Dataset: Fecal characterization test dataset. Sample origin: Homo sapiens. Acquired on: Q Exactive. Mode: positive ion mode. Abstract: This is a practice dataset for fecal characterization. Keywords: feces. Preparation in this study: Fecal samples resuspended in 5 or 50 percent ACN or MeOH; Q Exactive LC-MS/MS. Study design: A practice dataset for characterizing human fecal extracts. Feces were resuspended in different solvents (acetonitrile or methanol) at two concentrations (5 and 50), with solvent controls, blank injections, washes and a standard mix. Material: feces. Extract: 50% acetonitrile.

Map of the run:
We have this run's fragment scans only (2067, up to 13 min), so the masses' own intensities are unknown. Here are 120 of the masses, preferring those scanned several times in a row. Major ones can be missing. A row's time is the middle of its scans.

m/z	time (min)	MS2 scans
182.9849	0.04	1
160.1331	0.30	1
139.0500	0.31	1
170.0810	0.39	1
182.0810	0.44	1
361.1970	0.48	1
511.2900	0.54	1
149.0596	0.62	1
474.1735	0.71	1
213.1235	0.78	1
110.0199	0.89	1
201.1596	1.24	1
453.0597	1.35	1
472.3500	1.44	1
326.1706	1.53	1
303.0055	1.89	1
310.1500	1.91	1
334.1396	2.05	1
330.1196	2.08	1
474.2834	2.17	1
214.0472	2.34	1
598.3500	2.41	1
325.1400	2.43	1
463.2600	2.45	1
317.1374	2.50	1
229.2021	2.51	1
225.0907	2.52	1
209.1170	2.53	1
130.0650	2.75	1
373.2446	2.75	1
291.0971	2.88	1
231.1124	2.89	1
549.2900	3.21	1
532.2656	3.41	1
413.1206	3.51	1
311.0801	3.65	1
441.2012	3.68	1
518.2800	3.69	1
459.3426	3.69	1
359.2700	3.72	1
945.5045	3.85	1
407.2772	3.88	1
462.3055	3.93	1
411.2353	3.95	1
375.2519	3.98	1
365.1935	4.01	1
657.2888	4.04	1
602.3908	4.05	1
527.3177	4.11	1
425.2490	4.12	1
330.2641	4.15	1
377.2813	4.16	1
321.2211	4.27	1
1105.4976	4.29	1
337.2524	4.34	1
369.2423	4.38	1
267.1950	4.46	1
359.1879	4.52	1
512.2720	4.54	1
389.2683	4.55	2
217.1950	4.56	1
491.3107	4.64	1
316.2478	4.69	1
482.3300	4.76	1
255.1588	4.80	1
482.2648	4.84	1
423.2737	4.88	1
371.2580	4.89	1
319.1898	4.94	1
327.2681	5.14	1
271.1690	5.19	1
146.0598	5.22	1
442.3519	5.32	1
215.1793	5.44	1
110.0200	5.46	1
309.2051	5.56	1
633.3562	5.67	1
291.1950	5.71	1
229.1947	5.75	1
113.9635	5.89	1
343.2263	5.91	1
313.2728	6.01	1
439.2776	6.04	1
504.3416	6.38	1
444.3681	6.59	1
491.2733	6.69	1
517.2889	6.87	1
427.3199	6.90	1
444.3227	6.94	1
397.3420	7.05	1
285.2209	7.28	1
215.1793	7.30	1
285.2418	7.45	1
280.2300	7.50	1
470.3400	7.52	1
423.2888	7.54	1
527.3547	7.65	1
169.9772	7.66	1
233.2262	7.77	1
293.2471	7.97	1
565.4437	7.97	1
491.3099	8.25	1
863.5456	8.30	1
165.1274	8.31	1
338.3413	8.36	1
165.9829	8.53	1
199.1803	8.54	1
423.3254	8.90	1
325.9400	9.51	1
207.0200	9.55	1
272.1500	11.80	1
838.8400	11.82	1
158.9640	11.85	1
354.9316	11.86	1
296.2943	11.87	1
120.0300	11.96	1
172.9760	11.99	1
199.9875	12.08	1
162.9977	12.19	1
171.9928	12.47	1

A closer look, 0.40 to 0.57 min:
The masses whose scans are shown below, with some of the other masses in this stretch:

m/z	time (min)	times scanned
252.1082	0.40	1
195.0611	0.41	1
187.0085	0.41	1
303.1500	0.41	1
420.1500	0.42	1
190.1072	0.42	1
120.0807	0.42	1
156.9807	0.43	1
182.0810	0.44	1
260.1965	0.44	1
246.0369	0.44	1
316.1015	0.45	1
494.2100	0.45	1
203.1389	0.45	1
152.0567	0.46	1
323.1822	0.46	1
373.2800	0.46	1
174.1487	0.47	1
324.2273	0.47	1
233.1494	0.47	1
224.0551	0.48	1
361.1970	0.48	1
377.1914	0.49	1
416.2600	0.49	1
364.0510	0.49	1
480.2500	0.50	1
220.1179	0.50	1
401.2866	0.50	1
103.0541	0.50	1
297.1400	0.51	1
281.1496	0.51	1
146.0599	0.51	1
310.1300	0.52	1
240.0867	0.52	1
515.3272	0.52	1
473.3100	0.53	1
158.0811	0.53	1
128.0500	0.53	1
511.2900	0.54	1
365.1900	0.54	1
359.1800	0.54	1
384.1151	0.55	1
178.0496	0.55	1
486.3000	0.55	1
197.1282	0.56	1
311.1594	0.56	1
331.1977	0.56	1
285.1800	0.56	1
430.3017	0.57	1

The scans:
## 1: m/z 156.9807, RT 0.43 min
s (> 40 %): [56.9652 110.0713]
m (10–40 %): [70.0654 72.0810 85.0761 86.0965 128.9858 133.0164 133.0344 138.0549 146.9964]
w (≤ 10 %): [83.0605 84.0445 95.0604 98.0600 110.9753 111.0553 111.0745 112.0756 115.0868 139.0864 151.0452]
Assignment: Neutral losses: CO to 128.9858.

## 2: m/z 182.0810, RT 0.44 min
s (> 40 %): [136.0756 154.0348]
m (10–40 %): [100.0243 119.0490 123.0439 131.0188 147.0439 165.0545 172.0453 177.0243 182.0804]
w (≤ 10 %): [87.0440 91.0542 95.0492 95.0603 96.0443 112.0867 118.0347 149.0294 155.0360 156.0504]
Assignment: [M+H]+ of C9H11NO3, probably Tyrosine, NC(Cc1ccc(O)cc1)C(=O)O. Likely class: Carboxylic acids and derivatives.
Fragment ions: 182.0804 precursor; 165.0545 C9H9O3+ loss of NH3; 147.0439 C9H7O2+ loss of H2O + NH3; 136.0756 C8H10NO+ tyrosine immonium; 123.0439 C7H7O2+ loss of C2H5NO; 119.0490 C8H7O+ loss of CH5NO2; 96.0443 C5H6NO+ loss of C4H6O2; 95.0492 C6H7O+ loss of C3H5NO2; 91.0542 C7H7+ benzyl/tropylium; 87.0440 C4H7O2+ loss of C5H5NO
Possible structures for C9H11NO3 [M+H]+ (probability): Tyrosine, NC(Cc1ccc(O)cc1)C(=O)O: 81%; something else: 19%

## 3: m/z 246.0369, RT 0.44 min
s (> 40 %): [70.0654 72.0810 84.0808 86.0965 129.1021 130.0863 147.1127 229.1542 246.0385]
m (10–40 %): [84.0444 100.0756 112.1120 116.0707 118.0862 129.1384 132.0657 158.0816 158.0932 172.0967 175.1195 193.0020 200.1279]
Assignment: Composition C10H9NNaO5+; not identified further. Another ion of the same compound would help confirm this. Much of the strong signal is not assigned to this ion.

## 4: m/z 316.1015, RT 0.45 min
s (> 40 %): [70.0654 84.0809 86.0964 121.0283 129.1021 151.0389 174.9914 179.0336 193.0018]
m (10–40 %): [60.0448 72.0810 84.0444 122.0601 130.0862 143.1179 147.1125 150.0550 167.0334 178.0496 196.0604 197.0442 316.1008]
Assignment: Ion formula probably C13H18NO8+.
Fragment ions: 316.1008 precursor; 197.0442 C9H9O5+ loss of C4H9NO3; 196.0604 C9H10NO4+ loss of C4H8O4; 179.0336 C9H7O4+ loss of C4H11NO4; 178.0496 C9H8NO3+ loss of C4H10O5; 167.0334 C8H7O4+ loss of C5H11NO4; 151.0389 C8H7O3+ loss of C5H11NO5; 150.0550 C8H8NO2+ loss of C5H10O6; 130.0862 C6H12NO2+ loss of C7H6O6; 122.0601 C7H8NO+ loss of C6H10O7; 121.0283 C7H5O2+ loss of C6H13NO6; 86.0964 C5H12N+; 84.0809 C5H10N+; 84.0444 C4H6NO+; 72.0810 C4H10N+; 70.0654 C4H8N+; 60.0448 C2H6NO+
Possible structures for C13H19NO9 [M+H-H2O]+ (probability): 5-N-Acetyl-9-O-acetyl-2-deoxy-2,3-didehydro-neuraminic acid, CC(=O)NC1C(O)C=C(C(=O)O)OC1C(O)C(O)COC(C)=O: 12%; something else: 88%

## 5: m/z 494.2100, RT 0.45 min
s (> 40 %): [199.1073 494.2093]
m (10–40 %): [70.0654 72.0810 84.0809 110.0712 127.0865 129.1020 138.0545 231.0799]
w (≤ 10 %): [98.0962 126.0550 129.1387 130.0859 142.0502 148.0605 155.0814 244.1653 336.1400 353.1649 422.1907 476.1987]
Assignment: Neutral losses: H2O to 476.1987. Formula candidates: C27H32N3O4S+ 0.60. The first would be C27H31N3O4S as [M+H]+. Assuming C27H32N3O4S+: assigned product ions: 476.1987 C27H30N3O3S+, 422.1907 C24H28N3O2S+, 353.1649 C24H21N2O+, 244.1653 C11H22N3O3+, 199.1073 C9H15N2O3+, 155.0814 C7H11N2O2+, 148.0605 C5H10NO4+, 142.0502 C6H8NO3+, 138.0545 C7H8NO2+, 130.0859 C6H12NO2+, 129.1387 C7H17N2+, 129.1020 C6H13N2O+, 127.0865 C6H11N2O+, 126.0550 C6H8NO2+, 110.0712 C5H8N3+, 98.0962 C6H12N+, 84.0809 C5H10N+, 72.0810 C4H10N+, 70.0654 C4H8N+.

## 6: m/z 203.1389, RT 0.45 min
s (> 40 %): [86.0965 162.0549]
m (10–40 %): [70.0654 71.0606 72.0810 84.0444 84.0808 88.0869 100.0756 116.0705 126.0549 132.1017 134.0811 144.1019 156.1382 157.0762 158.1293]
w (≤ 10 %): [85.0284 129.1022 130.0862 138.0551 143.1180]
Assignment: Ion C9H19N2O3+, likely [M+H]+ of C9H18N2O3; structure open. Likely class: Carboxylic acids and derivatives.
Fragment ions: 144.1019 C7H14NO2+ loss of C2H5NO; 143.1180 C7H15N2O+ loss of C2H4O2; 134.0811 C5H12NO3+ loss of C4H7N; 132.1017 C6H14NO2+ loss of C3H5NO; 130.0862 C6H12NO2+ loss of C3H7NO; 129.1022 C6H13N2O+ loss of C3H6O2; 126.0549 C6H8NO2+; 116.0705 C5H10NO2+ loss of C4H9NO; 100.0756 C5H10NO+ loss of C4H9NO2; 86.0965 C5H12N+ loss of C4H7NO3; 85.0284 C4H5O2+ loss of C5H14N2O; 84.0808 C5H10N+ loss of C4H9NO3; 84.0444 C4H6NO+ loss of C5H13NO2; 72.0810 C4H10N+ loss of C5H9NO3; 71.0606 C3H7N2+ loss of C6H12O3; 70.0654 C4H8N+ loss of C5H11NO3

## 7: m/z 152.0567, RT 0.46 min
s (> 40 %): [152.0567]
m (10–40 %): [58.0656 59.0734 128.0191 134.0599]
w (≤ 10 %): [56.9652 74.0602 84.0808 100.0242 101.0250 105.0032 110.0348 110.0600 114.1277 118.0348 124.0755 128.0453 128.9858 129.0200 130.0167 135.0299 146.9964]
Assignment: Composition C5H6N5O+; not identified further.

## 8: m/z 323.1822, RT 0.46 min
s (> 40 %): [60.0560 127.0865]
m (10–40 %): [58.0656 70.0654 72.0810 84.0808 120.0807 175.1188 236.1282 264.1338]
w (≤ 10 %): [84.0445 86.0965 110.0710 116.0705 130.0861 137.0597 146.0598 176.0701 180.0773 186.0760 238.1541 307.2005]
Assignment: By mass alone: 130.0861 C6H12NO2+, 127.0865 C6H11N2O+, 120.0807 C8H10N+, 116.0705 C5H10NO2+, 86.0965 C5H12N+, 84.0808 C5H10N+, 84.0445 C4H6NO+, 72.0810 C4H10N+, 70.0654 C4H8N+, 58.0656 C3H8N+. Possible markers: 84.0808 (lysine or pipecolate immonium), 70.0654 (proline immonium). Formula candidates: C14H23N6O3+ 0.24.

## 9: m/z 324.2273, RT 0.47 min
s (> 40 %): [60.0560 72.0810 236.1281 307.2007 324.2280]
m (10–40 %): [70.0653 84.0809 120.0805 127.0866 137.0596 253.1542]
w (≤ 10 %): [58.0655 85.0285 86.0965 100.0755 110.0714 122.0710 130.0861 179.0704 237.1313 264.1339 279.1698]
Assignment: Ion C17H30N3O3+, likely [M+H]+ of C17H29N3O3; structure open. Likely class: Phenols.
Fragment ions: 324.2280 precursor; 307.2007 C17H27N2O3+ loss of NH3; 279.1698 C15H23N2O3+ loss of C2H7N; 253.1542 C13H21N2O3+ loss of C4H9N; 236.1281 C13H18NO3+ loss of C4H12N2; 179.0704 C10H11O3+ loss of C7H19N3; 137.0596 C8H9O2+ loss of C9H21N3O; 130.0861 C6H12NO2+ loss of C11H18N2O; 127.0866 C6H11N2O+ loss of C11H19NO2; 122.0710 C6H8N3+; 120.0805 C8H10N+; 110.0714 C5H8N3+; 100.0755 C5H10NO+; 86.0965 C5H12N+; 85.0285 C4H5O2+; 84.0809 C5H10N+; 72.0810 C4H10N+; 70.0653 C4H8N+; 58.0655 C3H8N+
Possible structures for C17H29N3O3 [M+H]+ (probability): COc1cc(CCC(=O)NCCCNCCCCN)ccc1O (in silico): 19%; COc1cc(CCC(=O)NCCCCNCCCN)ccc1O (in silico): 3%; something else: 78%

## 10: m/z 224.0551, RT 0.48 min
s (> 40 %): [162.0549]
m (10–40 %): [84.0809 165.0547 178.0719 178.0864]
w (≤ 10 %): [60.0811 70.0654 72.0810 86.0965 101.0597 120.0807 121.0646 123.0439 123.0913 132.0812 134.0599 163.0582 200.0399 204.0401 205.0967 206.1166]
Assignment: Ion formula probably C10H10NO5+.
Fragment ions: 165.0547 C9H9O3+ loss of CHNO2; 162.0549 C9H8NO2+ loss of CH2O3; 134.0599 C8H8NO+ loss of C2H2O4; 123.0439 C7H7O2+ loss of C3H3NO3; 121.0646 C8H9O+ loss of C2HNO4

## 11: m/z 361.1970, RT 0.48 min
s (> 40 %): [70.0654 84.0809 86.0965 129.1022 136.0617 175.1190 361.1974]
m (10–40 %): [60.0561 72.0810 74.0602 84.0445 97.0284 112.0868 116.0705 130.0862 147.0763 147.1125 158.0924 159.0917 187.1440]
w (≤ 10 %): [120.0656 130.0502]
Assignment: Ion C17H25N6O3+, likely [M+H]+ of C17H24N6O3; structure open. This scan alone may not settle the call.
Fragment ions: 361.1974 precursor; 187.1440 C9H19N2O2+ loss of C8H6N4O; 175.1190 C6H15N4O2+ loss of C11H10N2O; 159.0917 C10H11N2+; 158.0924 C6H12N3O2+; 147.1125 C6H15N2O2+; 147.0763 C5H11N2O3+; 136.0617 C5H6N5+; 130.0862 C6H12NO2+; 130.0502 C5H8NO3+; 129.1022 C6H13N2O+; 120.0656 C4H10NO3+; 116.0705 C5H10NO2+; 112.0868 C5H10N3+; 97.0284 C5H5O2+; 86.0965 C5H12N+; 84.0809 C5H10N+; 84.0445 C4H6NO+; 74.0602 C3H8NO+; 72.0810 C4H10N+; 70.0654 C4H8N+
Possible structures for C17H24N6O3 [M+H]+ (probability): tryptophylarginine, NC(N)=NCCCC(NC(=O)C(N)Cc1c[nH]c2ccccc12)C(=O)O: 32%; N=C(N)NCCCC(N)C(=O)NC(Cc1c[nH]c2ccccc12)C(=O)O: 3%; something else: 65%

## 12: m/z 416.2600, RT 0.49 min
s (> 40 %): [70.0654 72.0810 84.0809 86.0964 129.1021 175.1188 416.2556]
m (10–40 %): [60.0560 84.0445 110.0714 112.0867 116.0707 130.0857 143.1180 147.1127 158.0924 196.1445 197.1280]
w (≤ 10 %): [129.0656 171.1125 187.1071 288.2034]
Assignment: By mass alone: 158.0924 C6H12N3O2+, 147.1127 C6H15N2O2+, 143.1180 C7H15N2O+, 129.1021 C6H13N2O+, 129.0656 C5H9N2O2+, 116.0707 C5H10NO2+, 112.0867 C5H10N3+, 110.0714 C5H8N3+, 86.0964 C5H12N+, 84.0809 C5H10N+, 84.0445 C4H6NO+, 72.0810 C4H10N+, 70.0654 C4H8N+. Possible markers: 110.0714 (histidine immonium), 86.0964 (leucine or isoleucine immonium), 84.0809 (lysine or pipecolate immonium). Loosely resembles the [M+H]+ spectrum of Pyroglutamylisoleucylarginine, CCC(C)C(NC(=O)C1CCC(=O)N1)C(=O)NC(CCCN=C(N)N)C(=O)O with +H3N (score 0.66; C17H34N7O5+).

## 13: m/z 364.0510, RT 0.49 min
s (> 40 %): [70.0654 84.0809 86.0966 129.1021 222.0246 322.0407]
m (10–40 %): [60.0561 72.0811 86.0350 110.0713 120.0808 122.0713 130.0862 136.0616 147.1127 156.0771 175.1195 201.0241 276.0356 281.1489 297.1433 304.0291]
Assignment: Neutral losses: C2H2O to 322.0407. Formula candidates: C9H16N3NaO9P+ 0.82. The first would be C9H16N3O9P as [M+Na]+. Assuming C9H16N3NaO9P+: fragments: 322.0407 C7H14N3NaO8P+, 156.0771 C6H10N3O2+, 147.1127 C6H15N2O2+, 130.0862 C6H12NO2+, 129.1021 C6H13N2O+, 122.0713 C6H8N3+, 120.0808 C8H10N+, 110.0713 C5H8N3+, 86.0966 C5H12N+, 84.0809 C5H10N+, 72.0811 C4H10N+, 70.0654 C4H8N+.

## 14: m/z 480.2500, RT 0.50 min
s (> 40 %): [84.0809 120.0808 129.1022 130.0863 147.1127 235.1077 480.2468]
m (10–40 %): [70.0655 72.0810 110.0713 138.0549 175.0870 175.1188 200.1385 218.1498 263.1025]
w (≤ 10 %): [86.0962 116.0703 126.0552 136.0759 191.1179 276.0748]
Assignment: By mass alone: 147.1127 C6H15N2O2+, 138.0549 C7H8NO2+, 136.0759 C8H10NO+, 130.0863 C6H12NO2+, 129.1022 C6H13N2O+, 126.0552 C6H8NO2+, 120.0808 C8H10N+, 116.0703 C5H10NO2+, 110.0713 C5H8N3+, 86.0962 C5H12N+, 84.0809 C5H10N+, 72.0810 C4H10N+, 70.0655 C4H8N+. Possible markers: 120.0808 (phenylalanine immonium), 84.0809 (lysine or pipecolate immonium), 70.0655 (proline immonium).

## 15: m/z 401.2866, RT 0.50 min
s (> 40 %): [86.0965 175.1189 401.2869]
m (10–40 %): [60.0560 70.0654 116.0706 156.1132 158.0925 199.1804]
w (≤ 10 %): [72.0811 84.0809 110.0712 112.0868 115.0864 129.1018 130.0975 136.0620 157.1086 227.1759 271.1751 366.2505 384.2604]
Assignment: isoleucylleucylarginine, CCC(C)C(N)C(=O)NC(CC(C)C)C(=O)NC(CCCN=C(N)N)C(=O)O or a close isomer (C18H36N6O4, [M+H]+). Likely class: Polypeptides.
Fragment ions: 401.2869 precursor; 384.2604 C18H34N5O4+ loss of NH3; 366.2505 C18H32N5O3+ loss of H2O + NH3; 227.1759 C12H23N2O2+ loss of C6H14N4O2; 199.1804 C11H23N2O+; 175.1189 C6H15N4O2+; 158.0925 C6H12N3O2+; 157.1086 C6H13N4O+; 156.1132 C7H14N3O+; 136.0620 C5H6N5+; 130.0975 C5H12N3O+; 129.1018 C6H13N2O+; 116.0706 C5H10NO2+; 115.0864 C5H11N2O+; 112.0868 C5H10N3+; 110.0712 C5H8N3+; 86.0965 C5H12N+; 84.0809 C5H10N+; 72.0811 C4H10N+; 70.0654 C4H8N+

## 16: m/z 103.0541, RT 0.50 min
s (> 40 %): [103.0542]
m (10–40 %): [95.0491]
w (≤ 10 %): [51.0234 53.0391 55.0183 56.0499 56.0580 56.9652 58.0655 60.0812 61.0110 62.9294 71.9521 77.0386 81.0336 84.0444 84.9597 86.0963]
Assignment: Composition C8H7+; not identified further.

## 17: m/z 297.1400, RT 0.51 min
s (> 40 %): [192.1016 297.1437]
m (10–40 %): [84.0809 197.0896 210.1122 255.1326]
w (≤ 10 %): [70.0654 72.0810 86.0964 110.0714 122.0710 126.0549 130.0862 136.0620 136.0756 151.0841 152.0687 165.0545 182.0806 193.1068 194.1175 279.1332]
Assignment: By mass alone: 126.0549 C6H8NO2+, 110.0714 C5H8N3+, 86.0964 C5H12N+, 84.0809 C5H10N+, 72.0810 C4H10N+, 70.0654 C4H8N+. Possible markers: 84.0809 (lysine or pipecolate immonium).

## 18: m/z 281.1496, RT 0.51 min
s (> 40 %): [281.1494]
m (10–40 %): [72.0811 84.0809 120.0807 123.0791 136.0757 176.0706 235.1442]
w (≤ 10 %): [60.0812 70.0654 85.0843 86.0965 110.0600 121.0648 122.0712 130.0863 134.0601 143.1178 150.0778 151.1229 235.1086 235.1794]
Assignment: Ion C14H21N2O4+, likely [M+H]+ of C14H20N2O4; structure open. Likely class: Carboxylic acids and derivatives. This scan alone may not settle the call.
Fragment ions: 281.1494 precursor; 235.1442 C13H19N2O2+ loss of CH2O2; 235.1086 C12H15N2O3+ loss of C2H6O; 176.0706 C10H10NO2+ loss of C4H11NO2; 151.1229 C9H15N2+ loss of C5H6O4; 150.0778 C8H10N2O+•; 143.1178 C7H15N2O+ loss of C7H6O3; 136.0757 C8H10NO+ loss of C6H11NO3; 134.0601 C8H8NO+ loss of C6H13NO3; 130.0863 C6H12NO2+ loss of C8H9NO2; 121.0648 C8H9O+ loss of C6H12N2O3; 120.0807 C8H10N+ loss of C6H11NO4; 110.0600 C6H8NO+ loss of C8H13NO3; 86.0965 C5H12N+ loss of C9H9NO4; 84.0809 C5H10N+ loss of C9H11NO4; 72.0811 C4H10N+; 70.0654 C4H8N+; 60.0812 C3H10N+
Possible structures for C14H20N2O4 [M+H]+ (probability): 2-(5-aminopentanoylamino)-3-(4-hydroxyphenyl)propanoic acid, NCCCCC(=O)NC(Cc1ccc(O)cc1)C(=O)O: 9%; CCCNCC(=O)NC(Cc1ccc(O)cc1)C(=O)O: 5%; something else: 86%

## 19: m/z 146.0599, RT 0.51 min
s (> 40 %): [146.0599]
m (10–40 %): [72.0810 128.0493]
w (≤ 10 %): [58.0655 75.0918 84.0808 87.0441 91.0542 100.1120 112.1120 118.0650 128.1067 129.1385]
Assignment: Ion formula probably C9H8NO+.

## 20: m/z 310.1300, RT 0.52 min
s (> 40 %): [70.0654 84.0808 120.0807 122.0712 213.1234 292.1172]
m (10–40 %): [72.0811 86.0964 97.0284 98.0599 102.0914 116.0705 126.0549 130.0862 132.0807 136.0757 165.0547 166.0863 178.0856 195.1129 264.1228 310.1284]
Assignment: Ion formula probably C15H20NO6+.
Fragment ions: 310.1284 precursor; 292.1172 C15H18NO5+ loss of H2O; 264.1228 C14H18NO4+ loss of CH2O2; 178.0856 C10H12NO2+ loss of C5H8O4; 166.0863 C9H12NO2+ loss of C6H8O4; 165.0547 C9H9O3+ loss of C6H11NO3; 136.0757 C8H10NO+ loss of C7H10O5; 132.0807 C9H10N+ loss of C6H10O6; 130.0862 C6H12NO2+ loss of C9H8O4; 126.0549 C6H8NO2+ loss of C9H12O4; 120.0807 C8H10N+ loss of C7H10O6; 116.0705 C5H10NO2+ loss of C10H10O4; 102.0914 C5H12NO+; 98.0599 C5H8NO+; 97.0284 C5H5O2+; 86.0964 C5H12N+; 84.0808 C5H10N+; 72.0811 C4H10N+; 70.0654 C4H8N+

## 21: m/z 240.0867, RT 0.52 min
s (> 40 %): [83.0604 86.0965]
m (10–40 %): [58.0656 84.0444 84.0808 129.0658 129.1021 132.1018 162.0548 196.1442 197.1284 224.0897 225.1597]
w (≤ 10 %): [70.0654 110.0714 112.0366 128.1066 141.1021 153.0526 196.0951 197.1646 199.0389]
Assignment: By mass alone: 129.0658 C5H9N2O2+, 110.0714 C5H8N3+, 86.0965 C5H12N+, 84.0808 C5H10N+, 84.0444 C4H6NO+, 83.0604 C4H7N2+, 70.0654 C4H8N+, 58.0656 C3H8N+. Possible markers: 86.0965 (leucine or isoleucine immonium), 84.0808 (lysine or pipecolate immonium), 84.0444 (glutamate or glutamine fragment).

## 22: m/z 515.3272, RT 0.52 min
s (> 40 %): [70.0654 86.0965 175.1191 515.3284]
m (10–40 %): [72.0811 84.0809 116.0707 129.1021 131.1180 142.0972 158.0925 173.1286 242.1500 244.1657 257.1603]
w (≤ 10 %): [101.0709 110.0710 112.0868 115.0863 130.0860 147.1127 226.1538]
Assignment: Ion formula probably C22H43N8O6+.
Fragment ions: 515.3284 precursor; 257.1603 C11H21N4O3+; 244.1657 C11H22N3O3+; 242.1500 C11H20N3O3+; 175.1191 C6H15N4O2+; 173.1286 C8H17N2O2+; 158.0925 C6H12N3O2+; 147.1127 C6H15N2O2+; 142.0972 C6H12N3O+; 131.1180 C6H15N2O+; 130.0860 C6H12NO2+; 129.1021 C6H13N2O+; 116.0707 C5H10NO2+; 115.0863 C5H11N2O+; 112.0868 C5H10N3+; 110.0710 C5H8N3+; 101.0709 C4H9N2O+; 86.0965 C5H12N+; 84.0809 C5H10N+; 72.0811 C4H10N+; 70.0654 C4H8N+

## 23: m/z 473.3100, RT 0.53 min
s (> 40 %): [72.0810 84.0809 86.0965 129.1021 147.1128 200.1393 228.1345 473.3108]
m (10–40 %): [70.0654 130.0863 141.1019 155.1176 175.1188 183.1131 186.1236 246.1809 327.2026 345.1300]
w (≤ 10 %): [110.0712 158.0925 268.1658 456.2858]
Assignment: Ion C21H41N6O6+, likely [M+H]+ of C21H40N6O6; structure open. Likely class: Polypeptides.
Fragment ions: 473.3108 precursor; 327.2026 C15H27N4O4+ loss of C6H14N2O2; 268.1658 C13H22N3O3+; 246.1809 C11H24N3O3+; 228.1345 C10H18N3O3+; 200.1393 C9H18N3O2+; 186.1236 C8H16N3O2+; 183.1131 C9H15N2O2+; 175.1188 C6H15N4O2+; 158.0925 C6H12N3O2+; 155.1176 C8H15N2O+; 147.1128 C6H15N2O2+; 141.1019 C7H13N2O+; 130.0863 C6H12NO2+; 129.1021 C6H13N2O+; 110.0712 C5H8N3+; 86.0965 C5H12N+; 84.0809 C5H10N+; 72.0810 C4H10N+; 70.0654 C4H8N+
Possible structures for C21H40N6O6 [M+H]+ (probability): CC(C)CC(NC(=O)C(N)CC(N)=O)C(=O)NC(C(=O)NC(CCCCN)C(=O)O)C(C)C (in silico): 17%; CCC(C)C(NC(=O)C(N)CC(N)=O)C(=O)NC(C(=O)NC(CCCCN)C(=O)O)C(C)C (in silico): 5%; something else: 78%

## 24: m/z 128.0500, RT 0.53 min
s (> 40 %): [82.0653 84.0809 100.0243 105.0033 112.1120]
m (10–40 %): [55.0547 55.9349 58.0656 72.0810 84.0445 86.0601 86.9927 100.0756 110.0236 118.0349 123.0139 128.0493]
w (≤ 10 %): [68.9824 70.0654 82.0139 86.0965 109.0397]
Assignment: Unassigned.

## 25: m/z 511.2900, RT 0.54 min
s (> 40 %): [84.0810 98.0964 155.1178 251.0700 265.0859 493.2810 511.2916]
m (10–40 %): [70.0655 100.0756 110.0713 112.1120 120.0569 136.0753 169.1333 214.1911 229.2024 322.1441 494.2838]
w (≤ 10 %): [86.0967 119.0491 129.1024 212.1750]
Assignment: Ion C28H39N4O5+, likely [M+H]+ of C28H38N4O5; structure open.
Fragment ions: 511.2916 precursor; 493.2810 C28H37N4O4+ loss of H2O; 322.1441 C20H20NO3+ loss of C8H19N3O2; 265.0859 C17H13O3+; 251.0700 C16H11O3+; 229.2024 C11H25N4O+; 214.1911 C11H24N3O+; 212.1750 C11H22N3O+; 169.1333 C9H17N2O+; 155.1178 C8H15N2O+; 136.0753 C8H10NO+; 129.1024 C6H13N2O+; 120.0569 C8H8O+•; 119.0491 C8H7O+; 112.1120 C7H14N+; 110.0713 C5H8N3+; 100.0756 C5H10NO+; 98.0964 C6H12N+; 86.0967 C5H12N+; 84.0810 C5H10N+; 70.0655 C4H8N+

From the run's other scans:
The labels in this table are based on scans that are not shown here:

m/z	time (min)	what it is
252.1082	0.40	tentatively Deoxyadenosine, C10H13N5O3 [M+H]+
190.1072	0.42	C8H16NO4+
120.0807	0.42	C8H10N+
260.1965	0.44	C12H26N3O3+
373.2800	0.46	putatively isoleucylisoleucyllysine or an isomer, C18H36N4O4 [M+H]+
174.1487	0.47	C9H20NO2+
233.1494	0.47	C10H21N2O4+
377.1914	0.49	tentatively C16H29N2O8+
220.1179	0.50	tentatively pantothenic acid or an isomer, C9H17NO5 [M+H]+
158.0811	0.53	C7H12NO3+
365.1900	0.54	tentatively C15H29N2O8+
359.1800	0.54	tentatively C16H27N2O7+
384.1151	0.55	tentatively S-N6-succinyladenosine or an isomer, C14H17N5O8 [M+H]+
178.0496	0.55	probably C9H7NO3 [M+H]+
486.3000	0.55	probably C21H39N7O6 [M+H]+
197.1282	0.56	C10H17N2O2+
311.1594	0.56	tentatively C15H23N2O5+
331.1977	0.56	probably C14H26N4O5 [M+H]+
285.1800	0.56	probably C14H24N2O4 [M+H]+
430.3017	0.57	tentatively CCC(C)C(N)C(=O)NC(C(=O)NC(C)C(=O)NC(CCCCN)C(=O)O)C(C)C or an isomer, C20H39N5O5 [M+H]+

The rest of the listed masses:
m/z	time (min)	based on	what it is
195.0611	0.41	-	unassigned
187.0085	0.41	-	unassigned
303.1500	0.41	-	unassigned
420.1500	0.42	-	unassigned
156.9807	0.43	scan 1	unassigned
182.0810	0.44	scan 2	likely Tyrosine, C9H11NO3 [M+H]+
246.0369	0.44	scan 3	probably C10H9NNaO5+ (the spectrum may be mixed)
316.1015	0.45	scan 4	tentatively C13H18NO8+
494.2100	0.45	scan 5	unassigned
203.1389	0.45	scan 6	probably C9H18N2O3 [M+H]+
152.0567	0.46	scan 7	probably C5H6N5O+
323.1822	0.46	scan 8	unassigned
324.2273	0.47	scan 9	probably C17H29N3O3 [M+H]+
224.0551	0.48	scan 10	tentatively C10H10NO5+
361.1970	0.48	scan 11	probably C17H24N6O3 [M+H]+
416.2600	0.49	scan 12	unassigned
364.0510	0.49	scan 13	unassigned
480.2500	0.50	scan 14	unassigned
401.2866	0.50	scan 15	isoleucylleucylarginine or an isomer, C18H36N6O4 [M+H]+
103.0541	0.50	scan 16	probably C8H7+
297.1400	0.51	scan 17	unassigned
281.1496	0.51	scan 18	probably C14H20N2O4 [M+H]+
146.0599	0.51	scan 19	tentatively C9H8NO+
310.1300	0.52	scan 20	tentatively C15H20NO6+
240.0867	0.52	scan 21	unassigned
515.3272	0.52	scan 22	tentatively C22H43N8O6+
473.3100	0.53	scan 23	probably C21H40N6O6 [M+H]+
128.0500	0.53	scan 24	unassigned
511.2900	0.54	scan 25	probably C28H38N4O5 [M+H]+